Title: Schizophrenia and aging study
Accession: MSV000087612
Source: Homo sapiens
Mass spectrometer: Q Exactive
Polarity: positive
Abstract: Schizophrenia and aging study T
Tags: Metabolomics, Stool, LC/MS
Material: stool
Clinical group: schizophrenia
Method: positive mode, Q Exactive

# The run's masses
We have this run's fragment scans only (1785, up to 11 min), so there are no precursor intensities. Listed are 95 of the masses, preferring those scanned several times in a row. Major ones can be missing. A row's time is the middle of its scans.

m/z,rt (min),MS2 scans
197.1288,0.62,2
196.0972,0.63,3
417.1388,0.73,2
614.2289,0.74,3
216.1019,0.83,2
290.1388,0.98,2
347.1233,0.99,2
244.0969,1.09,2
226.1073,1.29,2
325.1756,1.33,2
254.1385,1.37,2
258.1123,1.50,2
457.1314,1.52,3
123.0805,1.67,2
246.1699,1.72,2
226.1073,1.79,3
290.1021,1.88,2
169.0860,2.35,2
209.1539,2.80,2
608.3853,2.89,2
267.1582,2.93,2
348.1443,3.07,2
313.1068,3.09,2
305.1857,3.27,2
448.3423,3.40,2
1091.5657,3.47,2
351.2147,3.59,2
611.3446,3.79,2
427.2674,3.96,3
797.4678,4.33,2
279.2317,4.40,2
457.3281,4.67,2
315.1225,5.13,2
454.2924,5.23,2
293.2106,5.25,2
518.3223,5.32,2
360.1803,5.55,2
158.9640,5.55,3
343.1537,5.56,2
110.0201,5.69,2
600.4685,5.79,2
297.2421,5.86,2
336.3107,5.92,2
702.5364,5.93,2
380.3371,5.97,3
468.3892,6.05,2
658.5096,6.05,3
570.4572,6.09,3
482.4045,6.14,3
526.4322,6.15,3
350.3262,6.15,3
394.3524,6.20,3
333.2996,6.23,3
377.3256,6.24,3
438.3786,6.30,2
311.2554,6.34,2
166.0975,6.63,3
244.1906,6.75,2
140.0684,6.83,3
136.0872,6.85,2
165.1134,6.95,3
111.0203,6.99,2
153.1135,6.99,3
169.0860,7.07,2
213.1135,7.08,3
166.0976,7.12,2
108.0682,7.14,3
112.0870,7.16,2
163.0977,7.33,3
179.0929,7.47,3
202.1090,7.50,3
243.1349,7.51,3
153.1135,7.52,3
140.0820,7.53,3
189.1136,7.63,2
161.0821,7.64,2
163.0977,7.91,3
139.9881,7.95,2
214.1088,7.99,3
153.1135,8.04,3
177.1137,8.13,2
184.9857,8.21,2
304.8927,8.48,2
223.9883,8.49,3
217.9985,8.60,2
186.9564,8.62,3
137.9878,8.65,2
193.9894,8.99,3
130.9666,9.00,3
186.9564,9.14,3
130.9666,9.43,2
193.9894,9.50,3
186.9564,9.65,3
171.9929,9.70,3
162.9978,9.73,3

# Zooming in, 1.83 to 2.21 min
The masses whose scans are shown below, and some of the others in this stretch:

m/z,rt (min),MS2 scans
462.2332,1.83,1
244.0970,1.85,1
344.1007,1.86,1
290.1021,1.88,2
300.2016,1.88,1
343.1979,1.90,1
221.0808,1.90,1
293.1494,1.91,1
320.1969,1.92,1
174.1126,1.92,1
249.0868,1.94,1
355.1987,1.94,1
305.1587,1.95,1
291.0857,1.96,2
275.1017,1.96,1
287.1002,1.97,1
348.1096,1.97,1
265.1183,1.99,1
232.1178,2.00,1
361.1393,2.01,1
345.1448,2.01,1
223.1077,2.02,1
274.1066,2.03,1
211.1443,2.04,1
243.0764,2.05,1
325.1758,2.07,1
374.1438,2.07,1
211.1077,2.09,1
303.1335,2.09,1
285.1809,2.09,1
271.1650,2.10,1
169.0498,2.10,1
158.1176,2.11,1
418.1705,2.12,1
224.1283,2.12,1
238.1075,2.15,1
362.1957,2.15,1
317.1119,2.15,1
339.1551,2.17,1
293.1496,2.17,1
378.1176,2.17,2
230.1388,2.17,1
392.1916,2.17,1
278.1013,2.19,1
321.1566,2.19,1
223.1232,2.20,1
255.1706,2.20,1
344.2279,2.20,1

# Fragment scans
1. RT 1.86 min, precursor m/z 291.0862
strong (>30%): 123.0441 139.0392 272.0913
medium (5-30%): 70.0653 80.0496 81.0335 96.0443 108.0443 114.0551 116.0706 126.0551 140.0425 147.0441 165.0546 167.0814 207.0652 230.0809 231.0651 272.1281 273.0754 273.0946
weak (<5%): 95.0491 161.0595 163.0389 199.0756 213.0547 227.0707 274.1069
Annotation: [M+H]+ of C15H14O6; probably epicatechin, Oc1cc(O)c2c(c1)OC(c1ccc(O)c(O)c1)C(O)C2 or a near isomer.
Peak assignments:
273.0754: C15H13O5+ loss of H2O
231.0651: C13H11O4+ loss of C2H4O2
227.0707: C14H11O3+ loss of CH2O2 + H2O
207.0652: C11H11O4+ loss of C4H4O2
165.0546: C9H9O3+
161.0595: C10H9O2+
147.0441: C9H7O2+
139.0392: C7H7O3+
123.0441: C7H7O2+
95.0491: C6H7O+
81.0335: C5H5O+
Chance of each structure for C15H14O6 [M+H]+:
41% epicatechin, Oc1cc(O)c2c(c1)OC(c1ccc(O)c(O)c1)C(O)C2
5% 2-(2,3-dihydroxyphenyl)-3,4-dihydro-2H-chromene-3,5,7-triol, Oc1cc(O)c2c(c1)OC(c1cccc(O)c1O)C(O)C2
4% Oc1cc(O)c(CC2OC2c2ccc(O)c(O)c2)c(O)c1
3% 3`,4,4`,5,7-Pentahydroxyflavan, Oc1cc(O)c2c(c1)OC(c1ccc(O)c(O)c1)CC2O
47% something else

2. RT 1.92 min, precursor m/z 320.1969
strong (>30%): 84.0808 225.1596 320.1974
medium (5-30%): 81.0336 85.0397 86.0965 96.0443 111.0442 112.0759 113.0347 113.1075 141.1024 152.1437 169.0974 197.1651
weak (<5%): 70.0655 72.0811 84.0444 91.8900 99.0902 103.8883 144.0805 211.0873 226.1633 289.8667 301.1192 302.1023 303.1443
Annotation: The ion is C17H26N3O3+.
Peak assignments:
320.1974: precursor
225.1596: C12H21N2O2+ loss of C5H5NO
197.1651: C11H21N2O+
169.0974: C8H13N2O2+
152.1437: C10H18N+
144.0805: C10H10N+
141.1024: C7H13N2O+
113.1075: C6H13N2+
113.0347: C4H5N2O2+
112.0759: C6H10NO+
111.0442: C6H7O2+
96.0443: C5H6NO+
86.0965: C5H12N+
85.0397: C3H5N2O+
84.0808: C5H10N+
84.0444: C4H6NO+
81.0336: C5H5O+
72.0811: C4H10N+
70.0655: C4H8N+

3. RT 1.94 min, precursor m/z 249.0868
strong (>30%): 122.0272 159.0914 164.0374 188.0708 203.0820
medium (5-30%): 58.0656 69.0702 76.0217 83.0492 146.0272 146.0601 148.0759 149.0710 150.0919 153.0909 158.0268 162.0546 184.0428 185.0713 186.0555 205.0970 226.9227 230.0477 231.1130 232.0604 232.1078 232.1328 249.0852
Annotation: C12H13N2O4+; most likely C12H12N2O4 as [M+H]+. No structure assigned.
Peak assignments:
249.0852: precursor
232.0604: C12H10NO4+ loss of NH3
205.0970: C11H13N2O2+ loss of CO2
203.0820: C11H11N2O2+ loss of CH2O2
188.0708: C11H10NO2+ loss of CH3NO2
186.0555: C11H8NO2+ loss of CH5NO2
185.0713: C11H9N2O+ loss of CH2O2 + H2O
162.0546: C9H8NO2+ loss of C3H5NO2
159.0914: C10H11N2+ loss of C2H2O4
153.0909: C9H13O2+ loss of C3N2O2
150.0919: C9H12NO+ loss of C3HNO3
149.0710: C8H9N2O+
148.0759: C9H10NO+
146.0601: C9H8NO+
83.0492: C5H7O+
69.0702: C5H9+
58.0656: C3H8N+
Chance of each structure for C12H12N2O4 [M+H]+:
38% 2-(carboxyamino)-3-(1H-indol-3-yl)propanoic acid, O=C(O)NC(Cc1c[nH]c2ccccc12)C(=O)O
62% something else

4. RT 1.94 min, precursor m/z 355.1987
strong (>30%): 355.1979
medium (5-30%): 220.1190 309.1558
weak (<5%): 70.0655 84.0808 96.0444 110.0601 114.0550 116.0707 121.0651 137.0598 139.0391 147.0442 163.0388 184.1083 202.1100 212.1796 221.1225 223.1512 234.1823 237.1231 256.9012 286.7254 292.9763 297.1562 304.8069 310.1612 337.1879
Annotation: Losses from the precursor: H2O to 337.1879. Low-mass fragments fit 139.0391 C7H7O3+, 121.0651 C8H9O+, 116.0707 C5H10NO2+, 114.0550 C5H8NO2+, 110.0601 C6H8NO+, 96.0444 C5H6NO+, 84.0808 C5H10N+, 70.0655 C4H8N+.

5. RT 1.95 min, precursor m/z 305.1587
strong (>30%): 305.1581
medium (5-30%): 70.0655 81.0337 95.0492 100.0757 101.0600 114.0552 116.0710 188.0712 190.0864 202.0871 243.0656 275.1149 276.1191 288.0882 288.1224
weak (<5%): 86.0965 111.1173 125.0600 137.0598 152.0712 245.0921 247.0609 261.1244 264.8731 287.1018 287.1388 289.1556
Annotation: Low-mass fragments fit 152.0712 C8H10NO2+, 125.0600 C7H9O2+, 116.0710 C5H10NO2+, 114.0552 C5H8NO2+, 111.1173 C8H15+, 101.0600 C5H9O2+, 100.0757 C5H10NO+, 95.0492 C6H7O+, 86.0965 C5H12N+, 81.0337 C5H5O+, 70.0655 C4H8N+. Often a marker: 86.0965 (leucine or isoleucine immonium), 70.0655 (proline immonium); isomers are possible.

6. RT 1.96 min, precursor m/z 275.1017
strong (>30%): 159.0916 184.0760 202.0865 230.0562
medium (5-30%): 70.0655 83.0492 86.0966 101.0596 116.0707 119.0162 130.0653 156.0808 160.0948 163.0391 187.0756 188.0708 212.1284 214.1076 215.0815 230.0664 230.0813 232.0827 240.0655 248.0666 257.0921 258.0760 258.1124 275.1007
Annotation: Losses from the precursor: NH3 to 258.0760, H2O + NH3 to 240.0655, C2H4O2 to 215.0815. Tentative formulas, best first: C14H15N2O4+, score 0.76. The first would be C14H14N2O4 as [M+H]+. If C14H15N2O4+: peaks explained: 258.0760 C14H12NO4+, 257.0921 C14H13N2O3+, 240.0655 C14H10NO3+, 230.0813 C13H12NO3+, 215.0815 C12H11N2O2+, 202.0865 C12H12NO2+, 188.0708 C11H10NO2+, 187.0756 C12H11O2+, 184.0760 C12H10NO+, 163.0391 C9H7O3+, 159.0916 C10H11N2+, 156.0808 C11H10N+, 130.0653 C9H8N+, 116.0707 C5H10NO2+, 101.0596 C5H9O2+, 83.0492 C5H7O+, 70.0655 C4H8N+.

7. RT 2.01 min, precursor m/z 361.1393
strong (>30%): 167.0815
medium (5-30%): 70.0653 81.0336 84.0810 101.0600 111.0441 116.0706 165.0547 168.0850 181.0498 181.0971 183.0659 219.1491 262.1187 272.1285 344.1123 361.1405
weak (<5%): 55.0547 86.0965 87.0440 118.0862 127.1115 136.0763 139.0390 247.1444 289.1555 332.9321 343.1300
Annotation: Tentative composition C18H21N2O6+.
Peak assignments:
361.1405: precursor
344.1123: C18H18NO6+ loss of NH3
289.1555: C16H21N2O3+ loss of C2O3
272.1285: C16H18NO3+ loss of C2H3NO3
247.1444: C14H19N2O2+
183.0659: C9H11O4+
181.0971: C9H13N2O2+
181.0498: C9H9O4+
167.0815: C8H11N2O2+
165.0547: C9H9O3+
116.0706: C5H10NO2+
111.0441: C6H7O2+
101.0600: C5H9O2+
86.0965: C5H12N+
84.0810: C5H10N+
81.0336: C5H5O+
70.0653: C4H8N+
55.0547: C4H7+

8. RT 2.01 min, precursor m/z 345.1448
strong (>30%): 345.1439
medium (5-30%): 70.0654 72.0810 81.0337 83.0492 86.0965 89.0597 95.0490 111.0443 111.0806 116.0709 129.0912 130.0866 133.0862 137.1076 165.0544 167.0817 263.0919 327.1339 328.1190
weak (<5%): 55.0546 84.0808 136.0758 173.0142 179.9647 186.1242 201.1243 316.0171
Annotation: Tentative composition C18H21N2O5+. The call may need more than this one scan.
Peak assignments:
345.1439: precursor
328.1190: C18H18NO5+ loss of NH3
327.1339: C18H19N2O4+ loss of H2O
263.0919: C14H15O5+ loss of C4H6N2
167.0817: C8H11N2O2+
165.0544: C9H9O3+
137.1076: C8H13N2+
136.0758: C8H10NO+
130.0866: C6H12NO2+
129.0912: C7H13O2+
116.0709: C5H10NO2+
111.0806: C7H11O+
111.0443: C6H7O2+
95.0490: C6H7O+
86.0965: C5H12N+
84.0808: C5H10N+
83.0492: C5H7O+
81.0337: C5H5O+
72.0810: C4H10N+
70.0654: C4H8N+
55.0546: C4H7+
Chance of each structure for C18H20N2O5 [M+H]+:
46% Tyr-Tyr, NC(Cc1ccc(O)cc1)C(=O)NC(Cc1ccc(O)cc1)C(=O)O
54% something else

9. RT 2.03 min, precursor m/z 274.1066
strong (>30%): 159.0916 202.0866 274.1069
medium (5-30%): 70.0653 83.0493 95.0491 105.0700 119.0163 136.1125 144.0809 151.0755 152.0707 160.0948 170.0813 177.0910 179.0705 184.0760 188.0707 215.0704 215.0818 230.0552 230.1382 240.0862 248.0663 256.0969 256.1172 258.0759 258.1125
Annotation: Losses from the precursor: H2O to 256.0969. Low-mass fragments fit 170.0813 C8H12NO3+, 152.0707 C8H10NO2+, 144.0809 C10H10N+, 136.1125 C9H14N+, 105.0700 C8H9+, 95.0491 C6H7O+, 83.0493 C5H7O+, 70.0653 C4H8N+.

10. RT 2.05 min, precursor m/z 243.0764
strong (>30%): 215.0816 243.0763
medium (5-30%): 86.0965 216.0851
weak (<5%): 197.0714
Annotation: C13H11N2O3+; most likely C13H10N2O3 as [M+H]+. No structure assigned.
Peak assignments:
243.0763: precursor
215.0816: C12H11N2O2+ loss of CO
197.0714: C12H9N2O+ loss of CH2O2

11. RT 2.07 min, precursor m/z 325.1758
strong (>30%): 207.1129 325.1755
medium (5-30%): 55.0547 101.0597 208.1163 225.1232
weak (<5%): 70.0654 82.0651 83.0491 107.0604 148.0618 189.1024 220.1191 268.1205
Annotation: Tentative composition C16H25N2O5+. Another ion of the same compound would help confirm this.
Peak assignments:
325.1755: precursor
225.1232: C11H17N2O3+
207.1129: C11H15N2O2+
189.1024: C11H13N2O+
107.0604: C6H7N2+
101.0597: C5H9O2+
83.0491: C5H7O+
55.0547: C4H7+

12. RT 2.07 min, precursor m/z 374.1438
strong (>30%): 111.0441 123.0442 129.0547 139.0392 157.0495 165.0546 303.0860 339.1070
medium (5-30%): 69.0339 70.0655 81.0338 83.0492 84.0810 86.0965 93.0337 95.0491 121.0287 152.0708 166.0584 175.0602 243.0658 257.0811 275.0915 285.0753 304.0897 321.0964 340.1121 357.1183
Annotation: The ion is C16H24NO9+. Likely class: Organooxygen compounds.
Peak assignments:
357.1183: C16H21O9+ loss of NH3
339.1070: C16H19O8+ loss of H2O + NH3
321.0964: C16H17O7+ loss of 2 H2O + NH3
303.0860: C16H15O6+
285.0753: C16H13O5+
275.0915: C15H15O5+
257.0811: C15H13O4+
243.0658: C14H11O4+
175.0602: C7H11O5+
165.0546: C9H9O3+
157.0495: C7H9O4+
152.0708: C8H10NO2+
139.0392: C7H7O3+
129.0547: C6H9O3+
123.0442: C7H7O2+
121.0287: C7H5O2+
111.0441: C6H7O2+
95.0491: C6H7O+
93.0337: C6H5O+
83.0492: C5H7O+
81.0338: C5H5O+
69.0339: C4H5O+

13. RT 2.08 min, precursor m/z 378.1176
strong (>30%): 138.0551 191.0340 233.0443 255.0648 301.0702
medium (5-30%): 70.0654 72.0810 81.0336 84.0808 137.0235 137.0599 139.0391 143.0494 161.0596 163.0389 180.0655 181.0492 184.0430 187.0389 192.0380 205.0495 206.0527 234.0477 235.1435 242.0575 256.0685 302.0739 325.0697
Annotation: The ion is C18H20NO8+.
Peak assignments:
325.0697: C18H13O6+ loss of 2 H2O + NH3
301.0702: C16H13O6+ loss of C2H7NO2
255.0648: C15H11O4+
242.0575: C14H10O4+•
233.0443: C12H9O5+
205.0495: C11H9O4+
191.0340: C10H7O4+
187.0389: C11H7O3+
181.0492: C9H9O4+
180.0655: C9H10NO3+
163.0389: C9H7O3+
161.0596: C10H9O2+
143.0494: C10H7O+
139.0391: C7H7O3+
137.0599: C8H9O2+
137.0235: C7H5O3+
81.0336: C5H5O+

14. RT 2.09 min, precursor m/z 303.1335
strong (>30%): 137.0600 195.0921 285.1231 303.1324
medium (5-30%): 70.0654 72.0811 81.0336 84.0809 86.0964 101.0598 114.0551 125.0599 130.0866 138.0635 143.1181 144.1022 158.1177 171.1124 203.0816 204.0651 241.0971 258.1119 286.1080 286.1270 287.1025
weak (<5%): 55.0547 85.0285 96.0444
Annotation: C16H19N2O4+; most likely C16H18N2O4 as [M+H]+. No structure assigned.
Peak assignments:
303.1324: precursor
287.1025: C15H15N2O4+ loss of CH4
286.1080: C16H16NO4+ loss of NH3
285.1231: C16H17N2O3+ loss of H2O
258.1119: C15H16NO3+ loss of CH3NO
241.0971: C14H13N2O2+ loss of C2H6O2
204.0651: C11H10NO3+ loss of C5H9NO
203.0816: C11H11N2O2+
195.0921: C13H11N2+
171.1124: C8H15N2O2+
144.1022: C7H14NO2+
137.0600: C8H9O2+
130.0866: C6H12NO2+
125.0599: C7H9O2+
114.0551: C5H8NO2+
101.0598: C5H9O2+
96.0444: C5H6NO+
86.0964: C5H12N+
85.0285: C4H5O2+
84.0809: C5H10N+
81.0336: C5H5O+
72.0811: C4H10N+
70.0654: C4H8N+
55.0547: C4H7+
Chance of each structure for C16H18N2O4 [M+H]+:
13% CC(=O)CCC(=O)NC(Cc1c[nH]c2ccccc12)C(=O)O (in silico)
4% 3-(1H-indol-3-yl)-2-(5-oxopentanoylamino)propanoic acid, O=CCCCC(=O)NC(Cc1c[nH]c2ccccc12)C(=O)O
83% something else

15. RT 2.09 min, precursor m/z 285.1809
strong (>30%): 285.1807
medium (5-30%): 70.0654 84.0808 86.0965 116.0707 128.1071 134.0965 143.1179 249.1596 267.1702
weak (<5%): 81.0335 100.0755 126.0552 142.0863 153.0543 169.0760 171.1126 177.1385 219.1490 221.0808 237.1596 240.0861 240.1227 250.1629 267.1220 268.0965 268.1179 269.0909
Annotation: Tentative composition C14H25N2O4+.
Peak assignments:
285.1807: precursor
267.1702: C14H23N2O3+ loss of H2O
249.1596: C14H21N2O2+ loss of 2 H2O
240.1227: C12H18NO4+ loss of C2H7N
237.1596: C13H21N2O2+ loss of CH4O2
219.1490: C13H19N2O+
177.1385: C11H17N2+
171.1126: C8H15N2O2+
169.0760: C11H9N2+
153.0543: C8H9O3+
143.1179: C7H15N2O+
142.0863: C7H12NO2+
134.0965: C9H12N+
128.1071: C7H14NO+
126.0552: C6H8NO2+
116.0707: C5H10NO2+
100.0755: C5H10NO+
86.0965: C5H12N+
84.0808: C5H10N+
81.0335: C5H5O+
70.0654: C4H8N+

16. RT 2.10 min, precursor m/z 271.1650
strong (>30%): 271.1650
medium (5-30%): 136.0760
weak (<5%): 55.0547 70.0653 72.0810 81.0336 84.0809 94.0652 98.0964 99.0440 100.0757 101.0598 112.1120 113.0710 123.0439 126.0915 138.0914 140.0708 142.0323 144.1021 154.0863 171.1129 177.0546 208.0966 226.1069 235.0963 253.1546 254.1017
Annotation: Tentative composition C13H23N2O4+.
Peak assignments:
271.1650: precursor
253.1546: C13H21N2O3+ loss of H2O
226.1069: C11H16NO4+ loss of C2H7N
208.0966: C11H14NO3+
171.1129: C8H15N2O2+
154.0863: C8H12NO2+
144.1021: C7H14NO2+
140.0708: C7H10NO2+
138.0914: C8H12NO+
136.0760: C8H10NO+
126.0915: C7H12NO+
123.0439: C7H7O2+
113.0710: C5H9N2O+
112.1120: C7H14N+
101.0598: C5H9O2+
100.0757: C5H10NO+
99.0440: C5H7O2+
98.0964: C6H12N+
94.0652: C6H8N+
84.0809: C5H10N+
81.0336: C5H5O+
72.0810: C4H10N+
70.0653: C4H8N+
55.0547: C4H7+

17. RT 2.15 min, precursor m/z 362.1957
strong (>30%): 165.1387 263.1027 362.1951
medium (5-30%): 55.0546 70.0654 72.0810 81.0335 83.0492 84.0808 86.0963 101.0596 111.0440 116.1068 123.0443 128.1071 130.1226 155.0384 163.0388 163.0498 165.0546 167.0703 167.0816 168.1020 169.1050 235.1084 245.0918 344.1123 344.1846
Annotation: Tentative composition C20H28NO5+. A better scan would help confirm this.
Peak assignments:
362.1951: precursor
344.1846: C20H26NO4+ loss of H2O
168.1020: C9H14NO2+
167.0703: C9H11O3+
165.0546: C9H9O3+
163.0388: C9H7O3+
130.1226: C7H16NO+
128.1071: C7H14NO+
123.0443: C7H7O2+
116.1068: C6H14NO+
111.0440: C6H7O2+
101.0596: C5H9O2+
86.0963: C5H12N+
84.0808: C5H10N+
83.0492: C5H7O+
81.0335: C5H5O+
72.0810: C4H10N+
70.0654: C4H8N+
55.0546: C4H7+

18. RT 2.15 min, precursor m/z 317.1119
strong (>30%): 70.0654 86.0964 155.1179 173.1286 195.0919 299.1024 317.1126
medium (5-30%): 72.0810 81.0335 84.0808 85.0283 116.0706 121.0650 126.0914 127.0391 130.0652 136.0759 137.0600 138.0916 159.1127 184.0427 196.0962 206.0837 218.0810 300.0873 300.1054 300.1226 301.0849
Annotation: Losses from the precursor: H2O to 299.1024. Tentative formulas, best first: C16H17N2O5+, score 0.83. The first would be C16H16N2O5 as [M+H]+. If C16H17N2O5+: assigned product ions: 300.0873 C16H14NO5+, 299.1024 C16H15N2O4+, 218.0810 C12H12NO3+, 195.0919 C13H11N2+, 138.0916 C8H12NO+, 137.0600 C8H9O2+, 136.0759 C8H10NO+, 130.0652 C9H8N+, 127.0391 C6H7O3+, 126.0914 C7H12NO+, 121.0650 C8H9O+, 116.0706 C5H10NO2+, 85.0283 C4H5O2+, 84.0808 C5H10N+, 81.0335 C5H5O+, 72.0810 C4H10N+, 70.0654 C4H8N+.

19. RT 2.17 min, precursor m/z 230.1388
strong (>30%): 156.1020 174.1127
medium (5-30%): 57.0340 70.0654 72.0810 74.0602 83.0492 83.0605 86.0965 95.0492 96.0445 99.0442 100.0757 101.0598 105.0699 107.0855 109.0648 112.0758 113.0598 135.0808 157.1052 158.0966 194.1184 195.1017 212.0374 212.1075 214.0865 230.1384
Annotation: C11H20NO4+; most likely C11H19NO4 as [M+H]+. No structure assigned.
Peak assignments:
230.1384: precursor
195.1017: C11H15O3+ loss of H2O + NH3
194.1184: C11H16NO2+ loss of 2 H2O
174.1127: C8H16NO3+ loss of C3H4O
158.0966: C11H12N+
156.1020: C8H14NO2+ loss of C3H6O2
135.0808: C9H11O+
113.0598: C6H9O2+
112.0758: C6H10NO+
109.0648: C7H9O+
107.0855: C8H11+
105.0699: C8H9+
101.0598: C5H9O2+
100.0757: C5H10NO+
99.0442: C5H7O2+
96.0445: C5H6NO+
95.0492: C6H7O+
86.0965: C5H12N+
83.0492: C5H7O+
74.0602: C3H8NO+
72.0810: C4H10N+
70.0654: C4H8N+
57.0340: C3H5O+

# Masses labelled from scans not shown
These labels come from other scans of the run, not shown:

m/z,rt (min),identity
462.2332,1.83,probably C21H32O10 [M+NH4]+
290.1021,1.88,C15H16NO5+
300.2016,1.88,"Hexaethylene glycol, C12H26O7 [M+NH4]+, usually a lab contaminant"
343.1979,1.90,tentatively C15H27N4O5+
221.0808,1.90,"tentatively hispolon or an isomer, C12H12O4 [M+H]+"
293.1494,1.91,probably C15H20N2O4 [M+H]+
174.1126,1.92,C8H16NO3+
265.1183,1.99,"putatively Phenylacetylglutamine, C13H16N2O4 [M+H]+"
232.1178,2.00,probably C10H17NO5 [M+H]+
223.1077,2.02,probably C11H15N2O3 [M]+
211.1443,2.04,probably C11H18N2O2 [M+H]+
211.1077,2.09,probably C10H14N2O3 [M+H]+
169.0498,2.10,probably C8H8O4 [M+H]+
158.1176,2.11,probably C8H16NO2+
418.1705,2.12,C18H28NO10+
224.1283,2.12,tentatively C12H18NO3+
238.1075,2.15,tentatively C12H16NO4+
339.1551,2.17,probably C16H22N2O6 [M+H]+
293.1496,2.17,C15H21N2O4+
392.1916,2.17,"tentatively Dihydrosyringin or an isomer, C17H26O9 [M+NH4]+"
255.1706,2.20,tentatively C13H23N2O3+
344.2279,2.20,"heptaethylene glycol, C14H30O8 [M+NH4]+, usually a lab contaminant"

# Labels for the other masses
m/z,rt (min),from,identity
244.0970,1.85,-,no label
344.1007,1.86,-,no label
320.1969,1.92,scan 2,C17H26N3O3+
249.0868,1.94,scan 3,probably C12H12N2O4 [M+H]+
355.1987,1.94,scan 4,no label
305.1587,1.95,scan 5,no label
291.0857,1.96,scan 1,"likely epicatechin or an isomer, C15H14O6 [M+H]+"
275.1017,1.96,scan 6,no label
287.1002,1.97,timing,probably [M+Na]+ of the molecule that gives 265.1183 (putatively Phenylacetylglutamine)
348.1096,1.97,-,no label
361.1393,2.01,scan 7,tentatively C18H21N2O6+
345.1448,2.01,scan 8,tentatively C18H21N2O5+
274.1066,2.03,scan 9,no label
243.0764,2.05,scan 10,probably C13H10N2O3 [M+H]+
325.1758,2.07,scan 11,tentatively C16H25N2O5+
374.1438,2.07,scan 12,C16H24NO9+
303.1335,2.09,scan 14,probably C16H18N2O4 [M+H]+
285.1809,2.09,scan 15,tentatively C14H25N2O4+
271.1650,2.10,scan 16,tentatively C13H23N2O4+
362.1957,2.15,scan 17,tentatively C20H28NO5+
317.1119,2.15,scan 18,no label
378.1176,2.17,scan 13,C18H20NO8+
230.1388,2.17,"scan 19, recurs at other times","probably C11H19NO4 [M+H]+ (perhaps background, or a peak's tail)"
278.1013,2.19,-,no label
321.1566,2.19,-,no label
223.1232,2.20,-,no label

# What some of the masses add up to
- At 1.99 min, 2 masses probably come from one molecule, putatively Phenylacetylglutamine (C13H16N2O4): 265.1183 [M+H]+ and 287.1002 [M+Na]+.